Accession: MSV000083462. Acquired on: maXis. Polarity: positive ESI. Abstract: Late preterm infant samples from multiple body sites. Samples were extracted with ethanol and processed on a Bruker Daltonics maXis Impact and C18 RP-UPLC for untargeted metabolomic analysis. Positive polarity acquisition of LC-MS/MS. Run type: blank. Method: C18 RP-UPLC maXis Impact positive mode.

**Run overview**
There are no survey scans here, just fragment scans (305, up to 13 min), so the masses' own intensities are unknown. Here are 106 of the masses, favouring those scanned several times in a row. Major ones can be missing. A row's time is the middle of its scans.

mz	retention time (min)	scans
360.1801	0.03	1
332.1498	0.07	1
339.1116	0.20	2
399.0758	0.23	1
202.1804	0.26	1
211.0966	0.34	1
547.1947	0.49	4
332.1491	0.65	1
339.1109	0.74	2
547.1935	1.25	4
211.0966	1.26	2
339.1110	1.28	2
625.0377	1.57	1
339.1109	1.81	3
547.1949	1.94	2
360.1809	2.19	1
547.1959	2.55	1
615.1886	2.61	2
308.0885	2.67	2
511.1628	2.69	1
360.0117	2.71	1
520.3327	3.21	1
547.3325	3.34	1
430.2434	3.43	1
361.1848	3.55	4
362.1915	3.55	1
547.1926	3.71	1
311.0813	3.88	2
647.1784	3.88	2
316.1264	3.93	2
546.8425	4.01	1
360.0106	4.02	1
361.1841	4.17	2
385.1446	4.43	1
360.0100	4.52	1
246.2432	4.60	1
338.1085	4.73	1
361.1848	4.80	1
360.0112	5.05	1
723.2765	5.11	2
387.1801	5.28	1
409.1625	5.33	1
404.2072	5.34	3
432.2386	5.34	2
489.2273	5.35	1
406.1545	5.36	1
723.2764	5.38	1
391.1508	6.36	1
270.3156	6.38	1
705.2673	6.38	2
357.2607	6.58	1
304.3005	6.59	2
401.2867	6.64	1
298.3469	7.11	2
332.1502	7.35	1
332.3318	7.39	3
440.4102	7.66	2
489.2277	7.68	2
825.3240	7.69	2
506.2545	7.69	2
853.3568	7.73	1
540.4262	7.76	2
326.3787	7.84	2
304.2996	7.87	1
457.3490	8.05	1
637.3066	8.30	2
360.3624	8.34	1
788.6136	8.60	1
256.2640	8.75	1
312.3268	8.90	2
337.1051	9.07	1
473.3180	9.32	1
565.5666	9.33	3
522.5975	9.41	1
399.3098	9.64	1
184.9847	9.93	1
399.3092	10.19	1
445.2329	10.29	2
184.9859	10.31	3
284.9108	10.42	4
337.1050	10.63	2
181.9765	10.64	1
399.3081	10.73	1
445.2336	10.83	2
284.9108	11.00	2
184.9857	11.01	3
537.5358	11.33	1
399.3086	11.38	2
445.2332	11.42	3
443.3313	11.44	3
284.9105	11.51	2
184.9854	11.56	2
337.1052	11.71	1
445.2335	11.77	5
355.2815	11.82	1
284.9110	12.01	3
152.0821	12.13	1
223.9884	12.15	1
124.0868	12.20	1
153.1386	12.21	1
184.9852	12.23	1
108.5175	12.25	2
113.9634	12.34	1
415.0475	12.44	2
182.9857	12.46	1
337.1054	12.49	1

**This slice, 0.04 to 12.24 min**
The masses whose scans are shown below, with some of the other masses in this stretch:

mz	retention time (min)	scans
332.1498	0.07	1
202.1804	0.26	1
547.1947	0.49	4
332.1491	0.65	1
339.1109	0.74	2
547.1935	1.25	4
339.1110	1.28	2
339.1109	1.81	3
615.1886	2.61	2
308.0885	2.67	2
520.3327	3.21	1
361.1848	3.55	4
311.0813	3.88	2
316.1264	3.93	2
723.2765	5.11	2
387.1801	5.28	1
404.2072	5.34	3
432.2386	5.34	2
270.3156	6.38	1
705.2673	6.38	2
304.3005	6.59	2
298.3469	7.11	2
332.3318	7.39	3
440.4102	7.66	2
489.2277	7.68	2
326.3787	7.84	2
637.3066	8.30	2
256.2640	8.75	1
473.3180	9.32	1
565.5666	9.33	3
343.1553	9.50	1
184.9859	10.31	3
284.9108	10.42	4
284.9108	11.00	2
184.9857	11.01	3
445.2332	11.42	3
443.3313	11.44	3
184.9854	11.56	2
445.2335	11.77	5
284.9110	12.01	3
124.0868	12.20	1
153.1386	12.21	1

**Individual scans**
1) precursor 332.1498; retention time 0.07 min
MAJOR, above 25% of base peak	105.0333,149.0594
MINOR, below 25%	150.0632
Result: [M+NH4]+ of C18H18O5: Diethylene glycol dibenzoate, O=C(OCCOCCOC(=O)c1ccccc1)c1ccccc1.
Peaks: m/z 149.0594 C9H9O2+ (*CCOC(=O)c1ccccc1); m/z 105.0333 C7H5O+ benzoyl
Structure candidates for C18H18O5 [M+NH4]+, most likely first: Diethylene glycol dibenzoate, O=C(OCCOCCOC(=O)c1ccccc1)c1ccccc1: 0.97; other: 0.03

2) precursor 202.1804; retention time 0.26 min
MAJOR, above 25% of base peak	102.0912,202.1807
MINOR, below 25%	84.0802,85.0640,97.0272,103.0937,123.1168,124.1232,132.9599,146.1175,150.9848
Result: [M+H]+ of 4-Hydroxy-1-(2-hydroxyethyl)-2,2,6,6-tetramethylpiperidine (C11H23NO2); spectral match. CC1(C)CC(O)CC(C)(C)N1CCO.
Peaks: m/z 202.1807 C11H24NO2+ precursor; m/z 146.1175 C7H16NO2+ loss of C4H8; m/z 123.1168 C9H15+; m/z 102.0912 C5H12NO+ loss of C6H12O; m/z 85.0640 C5H9O+ loss of C6H15NO; m/z 84.0802 C5H10N+ tetrahydropyridinium (piperidine type)

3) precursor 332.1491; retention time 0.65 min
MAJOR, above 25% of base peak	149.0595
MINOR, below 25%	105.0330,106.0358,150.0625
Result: [M+NH4]+ of C18H18O5: Diethylene glycol dibenzoate, O=C(OCCOCCOC(=O)c1ccccc1)c1ccccc1.
Peaks: m/z 149.0595 C9H9O2+ (*CCOC(=O)c1ccccc1); m/z 105.0330 C7H5O+ benzoyl
Structure candidates for C18H18O5 [M+NH4]+, most likely first: Diethylene glycol dibenzoate, O=C(OCCOCCOC(=O)c1ccccc1)c1ccccc1: 0.97; other: 0.03

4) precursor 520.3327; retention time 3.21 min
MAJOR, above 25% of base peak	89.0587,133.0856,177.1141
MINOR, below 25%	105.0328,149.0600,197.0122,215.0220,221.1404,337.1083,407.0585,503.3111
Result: [M+NH4]+ of C22H46O12: undecaethylene glycol, OCCOCCOCCOCCOCCOCCOCCOCCOCCOCCOCCO. Class: Organooxygen compounds.
Peaks: m/z 503.3111 C22H47O12+ loss of NH3; m/z 221.1404 C10H21O5+ (*CCOCCOCCOCCOCCO); m/z 177.1141 C8H17O4+ (*CCOCCOCCOCCO); m/z 149.0600 C9H9O2+; m/z 133.0856 C6H13O3+ (*CCOCCOCCO); m/z 105.0328 C7H5O+; m/z 89.0587 C4H9O2+ (*CCOCCO)
Structure candidates for C22H46O12 [M+NH4]+, most likely first: undecaethylene glycol, OCCOCCOCCOCCOCCOCCOCCOCCOCCOCCOCCO: 0.92; other: 0.08

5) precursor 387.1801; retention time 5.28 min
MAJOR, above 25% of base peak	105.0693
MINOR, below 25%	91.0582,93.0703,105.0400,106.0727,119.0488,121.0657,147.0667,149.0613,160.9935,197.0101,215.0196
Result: [M+H]+ of C22H26O6; best candidate, uncertain: Cc1ccc(C2OC3COC(c4ccc(C)cc4)OC3C(C(O)CO)O2)cc1.
Peaks: m/z 197.0101 C8H5O6+ loss of C14H22; m/z 149.0613 C9H9O2+; m/z 121.0657 C8H9O+; m/z 105.0693 C8H9+; m/z 93.0703 C7H9+
Structure candidates for C22H26O6 [M+H]+, most likely first: Cc1ccc(C2OC3COC(c4ccc(C)cc4)OC3C(C(O)CO)O2)cc1: 0.50; Cc1ccc(C2OCC(C3OC(c4ccc(C)cc4)OC3C(O)CO)O2)cc1: 0.05; Cc1ccc(C2OCC(C(O)C(O)C3COC(c4ccc(C)cc4)O3)O2)cc1: 0.04; other: 0.41

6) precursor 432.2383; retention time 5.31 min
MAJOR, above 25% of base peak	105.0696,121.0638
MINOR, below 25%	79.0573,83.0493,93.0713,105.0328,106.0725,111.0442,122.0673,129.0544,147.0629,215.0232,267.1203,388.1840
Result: Likely formula C24H30O6 ([M+NH4]+, ion C24H34NO6+).
Peaks: m/z 267.1203 C14H19O5+ loss of C10H15NO; m/z 129.0544 C6H9O3+; m/z 121.0638 C8H9O+; m/z 111.0442 C6H7O2+; m/z 105.0696 C8H9+; m/z 105.0328 C7H5O+; m/z 93.0713 C7H9+; m/z 83.0493 C5H7O+

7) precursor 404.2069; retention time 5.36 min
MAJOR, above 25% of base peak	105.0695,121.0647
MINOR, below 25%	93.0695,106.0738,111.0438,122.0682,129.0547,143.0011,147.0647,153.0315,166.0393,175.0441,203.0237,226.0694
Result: Comes out with scan 5, and the two masses fit one molecule, C22H26O6, as [M+H]+ there and [M+NH4]+ here. The ion is then C22H30NO6+.
Peaks: m/z 226.0694 C10H12NO5+ loss of C12H18O; m/z 147.0647 C6H11O4+; m/z 129.0547 C6H9O3+; m/z 121.0647 C8H9O+; m/z 111.0438 C6H7O2+; m/z 105.0695 C8H9+; m/z 93.0695 C7H9+
Structure candidates for C22H26O6 [M+NH4]+, most likely first: Cc1ccc(C2OC3COC(c4ccc(C)cc4)OC3C(C(O)CO)O2)cc1: 0.47; Cc1ccc(C2OCC(C(O)C(O)C3COC(c4ccc(C)cc4)O3)O2)cc1: 0.09; Cc1ccccc1C1OC2COC(c3ccccc3C)OC2C(C(O)CO)O1: 0.04; Cc1ccc(C2OCC(C3OC(c4ccc(C)cc4)OC3C(O)CO)O2)cc1: 0.03; other: 0.37

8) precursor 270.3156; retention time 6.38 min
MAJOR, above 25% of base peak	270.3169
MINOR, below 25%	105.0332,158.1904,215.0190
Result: The ion is C18H40N+. Class: Organonitrogen compounds.
Peaks: m/z 270.3169 C18H40N+ precursor; m/z 158.1904 C10H24N+ loss of C8H16

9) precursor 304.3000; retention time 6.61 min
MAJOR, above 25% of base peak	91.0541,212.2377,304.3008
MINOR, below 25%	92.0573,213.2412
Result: Benzododecinium, CCCCCCCCCCCC[N+](C)(C)Cc1ccccc1 or a close isomer (C21H38N, [M]+).
Peaks: m/z 304.3008 C21H38N+ precursor; m/z 212.2377 C14H30N+ loss of C7H8; m/z 91.0541 C7H7+

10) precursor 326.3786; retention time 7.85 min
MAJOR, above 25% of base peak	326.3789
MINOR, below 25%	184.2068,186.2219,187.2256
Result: Didecyl-dimethylammonium, CCCCCCCCCC[N+](C)(C)CCCCCCCCCC or a close isomer (C22H48N, [M]+).
Peaks: m/z 326.3789 C22H48N+ precursor; m/z 186.2219 C12H28N+ loss of C10H20; m/z 184.2068 C12H26N+ loss of C10H22

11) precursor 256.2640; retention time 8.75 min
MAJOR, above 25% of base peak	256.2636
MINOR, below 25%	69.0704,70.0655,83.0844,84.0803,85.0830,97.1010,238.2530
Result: Likely formula C16H33NO ([M+H]+, ion C16H34NO+).
Peaks: m/z 256.2636 C16H34NO+ precursor; m/z 238.2530 C16H32N+ loss of H2O; m/z 97.1010 C7H13+ loss of C9H21NO; m/z 84.0803 C5H10N+ loss of C11H24O; m/z 83.0844 C6H11+ loss of C10H23NO; m/z 70.0655 C4H8N+ loss of C12H26O; m/z 69.0704 C5H9+ loss of C11H25NO

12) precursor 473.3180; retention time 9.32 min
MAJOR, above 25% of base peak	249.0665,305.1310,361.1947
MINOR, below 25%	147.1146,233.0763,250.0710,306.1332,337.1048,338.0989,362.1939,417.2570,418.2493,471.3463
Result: Likely formula C29H45O3P ([M+H]+, ion C29H46O3P+).
Peaks: m/z 417.2570 C25H38O3P+ loss of C4H8; m/z 361.1947 C21H30O3P+ loss of C8H16; m/z 305.1310 C17H22O3P+ loss of C12H24; m/z 249.0665 C13H14O3P+
Structure candidates for C29H45O3P [M+H]+, most likely first: CC(C)(C)c1ccc(OP(C)(=O)Oc2ccc(C(C)(C)C)cc2C(C)(C)C)c(C(C)(C)C)c1: 0.25; bis(2,4-ditert-butylphenyl) methyl phosphite, COP(Oc1ccc(C(C)(C)C)cc1C(C)(C)C)Oc1ccc(C(C)(C)C)cc1C(C)(C)C: 0.14; Cc1cc(C(C)(C)C)c(OP(O)Oc2ccc(C(C)(C)C)cc2C(C)(C)C)c(C(C)(C)C)c1: 0.11; other: 0.50

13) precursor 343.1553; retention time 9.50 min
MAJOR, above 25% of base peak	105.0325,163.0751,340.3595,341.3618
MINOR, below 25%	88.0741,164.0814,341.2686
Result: Di(propylene glycol) dibenzoate, CC(COCC(C)OC(=O)c1ccccc1)OC(=O)c1ccccc1 or a close isomer (C20H22O5, [M+H]+). Class: Benzene and substituted derivatives.
Peaks: m/z 163.0751 C10H11O2+ loss of C10H12O3; m/z 105.0325 C7H5O+
Structure candidates for C20H22O5 [M+H]+, most likely first: Di(propylene glycol) dibenzoate, CC(COCC(C)OC(=O)c1ccccc1)OC(=O)c1ccccc1: 0.49; 2-(2-benzoyloxypropoxy)propyl benzoate, CC(COC(=O)c1ccccc1)OCC(C)OC(=O)c1ccccc1: 0.14; 2-(1-benzoyloxypropan-2-yloxy)propyl benzoate, CC(COC(=O)c1ccccc1)OC(C)COC(=O)c1ccccc1: 0.07; 3-(3-benzoyloxypropoxy)propyl benzoate, O=C(OCCCOCCCOC(=O)c1ccccc1)c1ccccc1: 0.06; other: 0.24

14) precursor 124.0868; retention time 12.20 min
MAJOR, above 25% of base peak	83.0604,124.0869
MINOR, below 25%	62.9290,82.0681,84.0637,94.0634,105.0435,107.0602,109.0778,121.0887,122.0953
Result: The ion is C6H10N3+.
Peaks: m/z 124.0869 C6H10N3+ precursor; m/z 107.0602 C6H7N2+ loss of NH3; m/z 83.0604 C4H7N2+ loss of C2H3N

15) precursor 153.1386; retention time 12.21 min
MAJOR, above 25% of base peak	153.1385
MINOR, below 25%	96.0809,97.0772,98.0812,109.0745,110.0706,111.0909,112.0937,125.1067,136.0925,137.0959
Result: The ion is C9H17N2+.
Peaks: m/z 153.1385 C9H17N2+ precursor; m/z 125.1067 C7H13N2+ loss of C2H4; m/z 111.0909 C6H11N2+ loss of C3H6; m/z 109.0745 C6H9N2+ loss of C3H8; m/z 97.0772 C5H9N2+ loss of C4H8; m/z 96.0809 C6H10N+ loss of C3H7N

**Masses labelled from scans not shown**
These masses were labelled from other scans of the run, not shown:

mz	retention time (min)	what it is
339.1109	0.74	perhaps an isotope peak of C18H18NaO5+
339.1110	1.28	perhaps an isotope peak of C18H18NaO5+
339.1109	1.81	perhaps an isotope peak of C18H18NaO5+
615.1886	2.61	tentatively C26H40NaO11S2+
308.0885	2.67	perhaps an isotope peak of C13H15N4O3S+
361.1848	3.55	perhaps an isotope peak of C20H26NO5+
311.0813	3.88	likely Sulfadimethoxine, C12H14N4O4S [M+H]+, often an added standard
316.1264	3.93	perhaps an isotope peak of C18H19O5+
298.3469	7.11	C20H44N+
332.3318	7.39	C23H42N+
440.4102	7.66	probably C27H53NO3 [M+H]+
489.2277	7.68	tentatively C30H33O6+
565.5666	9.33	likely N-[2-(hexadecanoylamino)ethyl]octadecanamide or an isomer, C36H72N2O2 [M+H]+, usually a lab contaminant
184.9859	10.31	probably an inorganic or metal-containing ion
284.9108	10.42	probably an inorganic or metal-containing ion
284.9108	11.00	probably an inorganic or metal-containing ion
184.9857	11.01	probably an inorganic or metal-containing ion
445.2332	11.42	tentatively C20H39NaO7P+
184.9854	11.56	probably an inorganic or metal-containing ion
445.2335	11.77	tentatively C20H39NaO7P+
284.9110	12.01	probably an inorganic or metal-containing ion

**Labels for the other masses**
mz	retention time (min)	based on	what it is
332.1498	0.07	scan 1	Diethylene glycol dibenzoate, C18H18O5 [M+NH4]+, usually a lab contaminant
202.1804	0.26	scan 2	putatively 4-Hydroxy-1-(2-hydroxyethyl)-2,2,6,6-tetramethylpiperidine, C11H23NO2 [M+H]+, usually a lab contaminant
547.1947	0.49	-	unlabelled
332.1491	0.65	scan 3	Diethylene glycol dibenzoate, C18H18O5 [M+NH4]+, usually a lab contaminant
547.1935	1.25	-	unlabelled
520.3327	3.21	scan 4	undecaethylene glycol, C22H46O12 [M+NH4]+, usually a lab contaminant
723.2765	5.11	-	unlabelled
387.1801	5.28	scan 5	tentatively Cc1ccc(C2OC3COC(c4ccc(C)cc4)OC3C(C(O)CO)O2)cc1, C22H26O6 [M+H]+
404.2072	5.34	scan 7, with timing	probably [M+NH4]+ of the molecule that gives 387.1801 (C22H26O6)
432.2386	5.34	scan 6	probably C24H30O6 [M+NH4]+
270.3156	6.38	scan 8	C18H40N+
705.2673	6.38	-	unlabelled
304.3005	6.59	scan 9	Benzododecinium or an isomer, C21H38N [M]+, usually a lab contaminant
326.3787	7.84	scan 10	Didecyl-dimethylammonium or an isomer, C22H48N [M]+, usually a lab contaminant
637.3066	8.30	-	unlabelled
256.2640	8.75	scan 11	probably C16H33NO [M+H]+
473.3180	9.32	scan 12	probably C29H45O3P [M+H]+
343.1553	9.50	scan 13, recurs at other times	Di(propylene glycol) dibenzoate or an isomer, C20H22O5 [M+H]+, usually a lab contaminant (perhaps background, or a peak's tail)
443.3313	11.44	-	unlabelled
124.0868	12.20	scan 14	C6H10N3+
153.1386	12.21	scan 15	C9H17N2+

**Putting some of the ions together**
- At 5.28 min, 2 masses probably come from one molecule, tentatively Cc1ccc(C2OC3COC(c4ccc(C)cc4)OC3C(C(O)CO)O2)cc1 (C22H26O6): 387.1801 [M+H]+ and 404.2072 [M+NH4]+.